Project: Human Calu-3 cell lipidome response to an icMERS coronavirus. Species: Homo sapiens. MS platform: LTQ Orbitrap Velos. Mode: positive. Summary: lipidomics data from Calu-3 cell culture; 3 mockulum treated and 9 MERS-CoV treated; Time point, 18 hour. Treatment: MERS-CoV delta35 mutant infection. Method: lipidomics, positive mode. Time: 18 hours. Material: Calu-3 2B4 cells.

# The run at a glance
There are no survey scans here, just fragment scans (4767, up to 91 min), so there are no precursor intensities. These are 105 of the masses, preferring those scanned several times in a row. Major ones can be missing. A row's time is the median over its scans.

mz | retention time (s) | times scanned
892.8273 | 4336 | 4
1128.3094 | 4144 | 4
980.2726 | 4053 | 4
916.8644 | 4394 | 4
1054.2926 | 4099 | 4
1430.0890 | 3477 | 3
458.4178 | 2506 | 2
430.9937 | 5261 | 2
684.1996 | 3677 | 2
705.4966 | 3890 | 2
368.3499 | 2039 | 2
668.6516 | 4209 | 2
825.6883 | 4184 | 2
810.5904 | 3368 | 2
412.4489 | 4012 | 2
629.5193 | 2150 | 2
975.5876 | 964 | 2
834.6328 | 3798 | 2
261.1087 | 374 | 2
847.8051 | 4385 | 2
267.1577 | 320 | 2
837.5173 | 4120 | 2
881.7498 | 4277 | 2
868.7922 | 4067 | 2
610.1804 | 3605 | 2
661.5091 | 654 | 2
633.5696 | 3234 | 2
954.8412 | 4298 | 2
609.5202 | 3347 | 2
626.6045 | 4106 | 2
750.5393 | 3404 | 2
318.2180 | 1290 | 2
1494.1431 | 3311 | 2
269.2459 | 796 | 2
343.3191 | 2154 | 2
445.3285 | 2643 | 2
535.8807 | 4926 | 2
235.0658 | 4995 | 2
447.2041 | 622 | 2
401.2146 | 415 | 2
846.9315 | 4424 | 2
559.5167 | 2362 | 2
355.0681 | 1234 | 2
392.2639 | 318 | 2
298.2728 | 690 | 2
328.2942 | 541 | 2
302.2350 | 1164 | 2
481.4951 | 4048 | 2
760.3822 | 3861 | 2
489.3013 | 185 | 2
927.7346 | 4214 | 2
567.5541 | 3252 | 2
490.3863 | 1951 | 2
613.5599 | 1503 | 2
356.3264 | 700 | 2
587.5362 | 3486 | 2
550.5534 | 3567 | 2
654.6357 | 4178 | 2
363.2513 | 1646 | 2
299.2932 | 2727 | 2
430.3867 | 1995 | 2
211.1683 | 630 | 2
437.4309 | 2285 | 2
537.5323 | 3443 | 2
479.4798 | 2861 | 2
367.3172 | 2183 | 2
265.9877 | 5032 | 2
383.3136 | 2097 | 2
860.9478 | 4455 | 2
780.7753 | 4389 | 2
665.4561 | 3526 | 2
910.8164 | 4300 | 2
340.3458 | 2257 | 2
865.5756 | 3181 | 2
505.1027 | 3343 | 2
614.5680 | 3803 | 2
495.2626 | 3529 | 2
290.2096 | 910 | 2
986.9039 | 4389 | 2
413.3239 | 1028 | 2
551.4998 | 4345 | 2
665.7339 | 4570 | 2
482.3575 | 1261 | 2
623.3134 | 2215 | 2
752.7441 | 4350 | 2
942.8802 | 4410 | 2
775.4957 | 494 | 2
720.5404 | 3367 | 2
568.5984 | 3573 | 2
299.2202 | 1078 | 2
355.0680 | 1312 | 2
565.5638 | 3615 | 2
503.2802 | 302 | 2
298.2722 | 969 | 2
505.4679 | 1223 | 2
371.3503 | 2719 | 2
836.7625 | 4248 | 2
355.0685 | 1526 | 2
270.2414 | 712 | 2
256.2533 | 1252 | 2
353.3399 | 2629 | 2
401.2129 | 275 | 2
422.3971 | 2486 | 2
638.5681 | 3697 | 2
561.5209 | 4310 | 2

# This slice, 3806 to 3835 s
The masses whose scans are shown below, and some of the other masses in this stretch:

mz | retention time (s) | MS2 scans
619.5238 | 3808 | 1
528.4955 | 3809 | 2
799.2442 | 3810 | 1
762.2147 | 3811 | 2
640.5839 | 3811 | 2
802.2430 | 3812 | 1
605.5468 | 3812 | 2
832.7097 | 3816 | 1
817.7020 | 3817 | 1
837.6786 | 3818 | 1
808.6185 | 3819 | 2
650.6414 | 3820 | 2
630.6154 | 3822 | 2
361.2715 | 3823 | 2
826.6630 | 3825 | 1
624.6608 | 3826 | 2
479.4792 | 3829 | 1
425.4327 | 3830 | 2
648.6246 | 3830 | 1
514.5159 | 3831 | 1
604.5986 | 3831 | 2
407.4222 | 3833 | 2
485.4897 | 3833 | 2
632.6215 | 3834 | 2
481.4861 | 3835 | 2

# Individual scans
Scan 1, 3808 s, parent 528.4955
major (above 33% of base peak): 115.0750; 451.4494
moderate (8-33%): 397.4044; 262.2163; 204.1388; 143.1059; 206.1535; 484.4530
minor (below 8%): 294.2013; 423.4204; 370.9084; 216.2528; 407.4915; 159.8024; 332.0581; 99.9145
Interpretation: Ion formula probably C32H66NO4+. Confidence 0.77.
Annotated peaks: m/z 451.4494 C30H59O2+ (loss of C2H7NO2) | m/z 423.4204 C28H55O2+ (loss of C4H11NO2) | m/z 397.4044 C26H53O2+ (loss of C6H13NO2) | m/z 262.2163 C17H28NO+ | m/z 206.1535 C13H20NO+ | m/z 143.1059 C8H15O2+ | m/z 115.0750 C6H11O2+

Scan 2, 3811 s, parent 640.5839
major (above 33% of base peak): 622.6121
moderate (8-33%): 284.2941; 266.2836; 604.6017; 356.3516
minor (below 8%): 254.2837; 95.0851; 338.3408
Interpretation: The ion is C39H78NO5+. Much of the strong signal is not assigned to this ion.

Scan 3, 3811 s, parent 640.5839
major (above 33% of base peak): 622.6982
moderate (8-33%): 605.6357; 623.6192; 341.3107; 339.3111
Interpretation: Ion formula probably C39H78NO5+. Much of the strong signal is not assigned to this ion.

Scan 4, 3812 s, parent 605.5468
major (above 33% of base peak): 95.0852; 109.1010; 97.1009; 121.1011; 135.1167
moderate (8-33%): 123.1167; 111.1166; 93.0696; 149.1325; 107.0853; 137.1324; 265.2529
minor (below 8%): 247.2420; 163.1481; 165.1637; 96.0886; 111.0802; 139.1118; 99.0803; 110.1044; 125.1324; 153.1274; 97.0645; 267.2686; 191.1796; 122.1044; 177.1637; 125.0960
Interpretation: C39H73O4+; most likely C39H74O5 as [M+H-H2O]+. No structure assigned. Confidence 0.94. Class: Glycerolipids.
Annotated peaks: m/z 265.2529 C18H33O+ | m/z 247.2420 C18H31+ | m/z 165.1637 C12H21+ | m/z 163.1481 C12H19+ | m/z 149.1325 C11H17+ | m/z 137.1324 C10H17+ | m/z 135.1167 C10H15+ | m/z 123.1167 C9H15+ | m/z 121.1011 C9H13+ | m/z 111.1166 C8H15+ | m/z 109.1010 C8H13+ | m/z 107.0853 C8H11+ | m/z 97.1009 C7H13+ | m/z 95.0852 C7H11+ | m/z 93.0696 C7H9+

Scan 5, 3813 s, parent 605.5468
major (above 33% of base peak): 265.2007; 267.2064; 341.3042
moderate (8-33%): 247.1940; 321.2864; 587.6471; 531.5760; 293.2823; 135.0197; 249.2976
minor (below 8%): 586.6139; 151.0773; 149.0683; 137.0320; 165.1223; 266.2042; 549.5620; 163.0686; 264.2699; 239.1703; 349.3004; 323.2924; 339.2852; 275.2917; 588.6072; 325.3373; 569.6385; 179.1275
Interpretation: Ion formula probably C39H73O4+.

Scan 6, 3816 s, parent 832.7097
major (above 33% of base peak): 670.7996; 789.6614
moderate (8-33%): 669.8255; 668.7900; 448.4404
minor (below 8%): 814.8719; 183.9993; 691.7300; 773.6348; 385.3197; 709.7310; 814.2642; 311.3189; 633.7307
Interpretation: Ion formula probably C48H96NO9+. What was isolated is the M+2 isotope of that ion.

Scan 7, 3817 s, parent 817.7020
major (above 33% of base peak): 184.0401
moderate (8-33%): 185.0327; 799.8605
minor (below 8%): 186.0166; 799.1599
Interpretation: Ion formula probably C47H96N2O6P+. What was isolated is the M+2 isotope of that ion.

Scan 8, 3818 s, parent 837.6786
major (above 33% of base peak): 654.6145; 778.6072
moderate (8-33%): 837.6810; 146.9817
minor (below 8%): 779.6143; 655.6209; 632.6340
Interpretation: Probably SM 42:1;O2, C47H95N2O6P, as [M+Na]+. Confidence 0.79.
Annotated peaks: m/z 837.6810 precursor | m/z 778.6072 C44H86NNaO6P+ (loss of C3H9N) | m/z 654.6145 C42H81NNaO2+ (loss of C5H14NO4P) | m/z 146.9817 C2H5NaO4P+

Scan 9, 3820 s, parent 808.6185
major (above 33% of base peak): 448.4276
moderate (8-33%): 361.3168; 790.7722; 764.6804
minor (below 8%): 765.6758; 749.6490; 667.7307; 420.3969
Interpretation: The ion is C47H87NO7P+. This scan alone may not settle the call. Confidence 0.97.

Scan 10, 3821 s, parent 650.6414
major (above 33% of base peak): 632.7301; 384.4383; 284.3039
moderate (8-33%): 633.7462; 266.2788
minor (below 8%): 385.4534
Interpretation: The ion is C42H84NO3+. This scan alone may not settle the call.

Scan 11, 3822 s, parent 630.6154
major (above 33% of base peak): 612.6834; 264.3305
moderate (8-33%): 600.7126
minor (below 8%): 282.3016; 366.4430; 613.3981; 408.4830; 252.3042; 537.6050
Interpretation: The ion is C42H80NO2+. This scan alone may not settle the call. Much of the strong signal is not assigned to this ion.

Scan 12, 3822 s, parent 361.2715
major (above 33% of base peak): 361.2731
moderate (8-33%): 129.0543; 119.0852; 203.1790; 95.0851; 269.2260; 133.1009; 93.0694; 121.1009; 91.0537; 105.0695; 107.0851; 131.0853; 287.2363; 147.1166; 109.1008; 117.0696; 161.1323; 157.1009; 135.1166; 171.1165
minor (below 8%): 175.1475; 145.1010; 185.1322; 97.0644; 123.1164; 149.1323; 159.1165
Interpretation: The ion is C23H37O3+. Confidence 1.00.
Annotated peaks: m/z 361.2731 precursor | m/z 287.2363 C20H31O+ (loss of C3H6O2) | m/z 269.2260 C20H29+ (loss of C3H8O3) | m/z 203.1790 C15H23+ (loss of C8H14O3) | m/z 185.1322 C14H17+ (loss of C9H20O3) | m/z 175.1475 C13H19+ (loss of C10H18O3) | m/z 171.1165 C13H15+ (loss of C10H22O3) | m/z 161.1323 C12H17+ | m/z 159.1165 C12H15+ | m/z 157.1009 C12H13+ | m/z 149.1323 C11H17+ | m/z 147.1166 C11H15+ | m/z 145.1010 C11H13+ | m/z 135.1166 C10H15+ | m/z 133.1009 C10H13+ | m/z 131.0853 C10H11+ | m/z 129.0543 C6H9O3+ | m/z 123.1164 C9H15+ | m/z 121.1009 C9H13+ | m/z 119.0852 C9H11+ | m/z 117.0696 C9H9+ | m/z 109.1008 C8H13+ | m/z 107.0851 C8H11+ | m/z 105.0695 C8H9+ | m/z 97.0644 C6H9O+ | m/z 95.0851 C7H11+ | m/z 93.0694 C7H9+ | m/z 91.0537 C7H7+

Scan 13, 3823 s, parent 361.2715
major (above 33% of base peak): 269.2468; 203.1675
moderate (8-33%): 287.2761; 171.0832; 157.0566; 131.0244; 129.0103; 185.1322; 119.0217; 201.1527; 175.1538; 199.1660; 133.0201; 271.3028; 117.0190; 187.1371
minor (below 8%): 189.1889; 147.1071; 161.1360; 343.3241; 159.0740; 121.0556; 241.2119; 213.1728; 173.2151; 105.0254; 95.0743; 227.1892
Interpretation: Ion formula probably C23H37O3+.

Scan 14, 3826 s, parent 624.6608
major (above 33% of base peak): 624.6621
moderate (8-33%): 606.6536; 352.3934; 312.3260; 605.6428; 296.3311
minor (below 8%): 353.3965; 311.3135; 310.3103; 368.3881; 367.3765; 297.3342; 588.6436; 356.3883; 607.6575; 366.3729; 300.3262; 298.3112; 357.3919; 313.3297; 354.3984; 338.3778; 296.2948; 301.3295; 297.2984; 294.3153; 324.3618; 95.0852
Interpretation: C41H86NO2+; most likely C41H85NO2 as [M+H]+. No structure assigned. Confidence 0.71.
Annotated peaks: m/z 624.6621 precursor | m/z 606.6536 C41H84NO+ (loss of H2O) | m/z 588.6436 C41H82N+ (loss of 2 H2O) | m/z 368.3881 C24H50NO+ | m/z 356.3883 C23H50NO+ | m/z 352.3934 C24H50N+ | m/z 312.3260 C20H42NO+ | m/z 310.3103 C20H40NO+ | m/z 300.3262 C19H42NO+ | m/z 298.3112 C19H40NO+ | m/z 296.3311 C20H42N+

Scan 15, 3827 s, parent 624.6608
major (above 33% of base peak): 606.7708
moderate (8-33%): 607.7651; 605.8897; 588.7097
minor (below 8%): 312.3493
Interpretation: Likely inorganic or metal-containing ion. Confidence 0.65.

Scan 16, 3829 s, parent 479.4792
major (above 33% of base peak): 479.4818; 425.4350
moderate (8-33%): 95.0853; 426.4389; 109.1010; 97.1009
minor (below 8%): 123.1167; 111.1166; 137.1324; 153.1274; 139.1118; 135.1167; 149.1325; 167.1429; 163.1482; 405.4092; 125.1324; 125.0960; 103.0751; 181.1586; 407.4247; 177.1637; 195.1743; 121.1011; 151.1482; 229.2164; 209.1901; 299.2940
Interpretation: Ion formula probably C32H63O2+. Confidence 0.58.
Annotated peaks: m/z 479.4818 precursor | m/z 425.4350 C28H57O2+ (loss of C4H6) | m/z 405.4092 C28H53O+ (loss of C4H10O) | m/z 181.1586 C12H21O+ | m/z 167.1429 C11H19O+ | m/z 163.1482 C12H19+ | m/z 153.1274 C10H17O+ | m/z 149.1325 C11H17+ | m/z 139.1118 C9H15O+ | m/z 137.1324 C10H17+ | m/z 135.1167 C10H15+ | m/z 125.1324 C9H17+ | m/z 125.0960 C8H13O+ | m/z 123.1167 C9H15+ | m/z 111.1166 C8H15+ | m/z 109.1010 C8H13+ | m/z 103.0751 C5H11O2+ | m/z 97.1009 C7H13+ | m/z 95.0853 C7H11+

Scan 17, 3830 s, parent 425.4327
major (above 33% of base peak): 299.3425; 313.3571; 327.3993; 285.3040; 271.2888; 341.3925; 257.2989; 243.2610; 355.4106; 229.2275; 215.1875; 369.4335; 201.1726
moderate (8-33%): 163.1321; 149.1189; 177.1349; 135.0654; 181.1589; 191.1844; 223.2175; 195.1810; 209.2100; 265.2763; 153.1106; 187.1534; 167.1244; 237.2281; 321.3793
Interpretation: Ion formula probably C28H57O2+. Much of the strong signal is not assigned to this ion.

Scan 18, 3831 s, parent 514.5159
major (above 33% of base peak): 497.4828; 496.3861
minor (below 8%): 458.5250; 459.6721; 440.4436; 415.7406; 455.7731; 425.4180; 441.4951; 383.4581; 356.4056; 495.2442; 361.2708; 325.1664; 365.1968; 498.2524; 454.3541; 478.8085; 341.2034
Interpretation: Ion formula probably C32H68NO3+. This scan alone may not settle the call.

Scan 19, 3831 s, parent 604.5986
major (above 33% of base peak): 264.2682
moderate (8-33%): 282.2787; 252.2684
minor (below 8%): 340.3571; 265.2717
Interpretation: The fragments point to ceramide: Cer 18:1;O2/22:0, C40H79NO3, [M+H-H2O]+.
Annotated peaks: m/z 282.2787 C18H36NO+ | m/z 264.2682 C18H34N+ | m/z 252.2684 C17H34N+

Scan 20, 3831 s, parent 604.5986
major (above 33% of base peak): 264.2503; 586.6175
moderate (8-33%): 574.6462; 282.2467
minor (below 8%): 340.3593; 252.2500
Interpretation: The ion is C40H78NO2+. This scan alone may not settle the call. Much of the strong signal is not assigned to this ion.

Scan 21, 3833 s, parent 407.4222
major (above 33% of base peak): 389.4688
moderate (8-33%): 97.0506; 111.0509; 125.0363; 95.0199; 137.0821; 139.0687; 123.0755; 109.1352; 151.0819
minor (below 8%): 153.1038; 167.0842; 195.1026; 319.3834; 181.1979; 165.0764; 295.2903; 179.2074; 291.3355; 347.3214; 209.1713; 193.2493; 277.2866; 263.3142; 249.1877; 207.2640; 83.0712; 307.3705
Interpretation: The ion is C28H55O+. This scan alone may not settle the call. Much of the strong signal is not assigned to this ion.

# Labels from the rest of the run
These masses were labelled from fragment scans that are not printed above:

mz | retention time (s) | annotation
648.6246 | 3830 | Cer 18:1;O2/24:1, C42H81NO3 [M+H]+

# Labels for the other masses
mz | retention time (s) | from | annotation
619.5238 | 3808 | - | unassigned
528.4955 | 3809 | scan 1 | tentatively C32H66NO4+
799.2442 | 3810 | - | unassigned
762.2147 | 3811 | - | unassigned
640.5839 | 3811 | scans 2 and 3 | probably C39H78NO5+ (the spectrum may be mixed)
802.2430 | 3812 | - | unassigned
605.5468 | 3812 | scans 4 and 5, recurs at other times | probably C39H74O5 [M+H-H2O]+ (perhaps background, or a peak's tail)
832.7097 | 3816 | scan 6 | perhaps an isotope peak of C48H96NO9+
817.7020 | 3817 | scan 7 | perhaps an isotope peak of C47H96N2O6P+
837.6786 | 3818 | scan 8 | likely SM 42:1;O2, C47H95N2O6P [M+Na]+
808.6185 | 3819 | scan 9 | probably C47H87NO7P+
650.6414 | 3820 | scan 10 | probably C42H84NO3+
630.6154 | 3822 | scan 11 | probably C42H80NO2+ (the spectrum may be mixed)
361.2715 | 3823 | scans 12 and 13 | C23H37O3+
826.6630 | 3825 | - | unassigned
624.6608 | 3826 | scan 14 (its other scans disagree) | probably C41H85NO2 [M+H]+
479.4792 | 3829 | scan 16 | tentatively C32H63O2+
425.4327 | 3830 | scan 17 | tentatively C28H57O2+ (the spectrum may be mixed)
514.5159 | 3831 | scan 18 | tentatively C32H68NO3+
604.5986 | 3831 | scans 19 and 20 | Cer 18:1;O2/22:0, C40H79NO3 [M+H-H2O]+
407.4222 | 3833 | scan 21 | probably C28H55O+ (the spectrum may be mixed)
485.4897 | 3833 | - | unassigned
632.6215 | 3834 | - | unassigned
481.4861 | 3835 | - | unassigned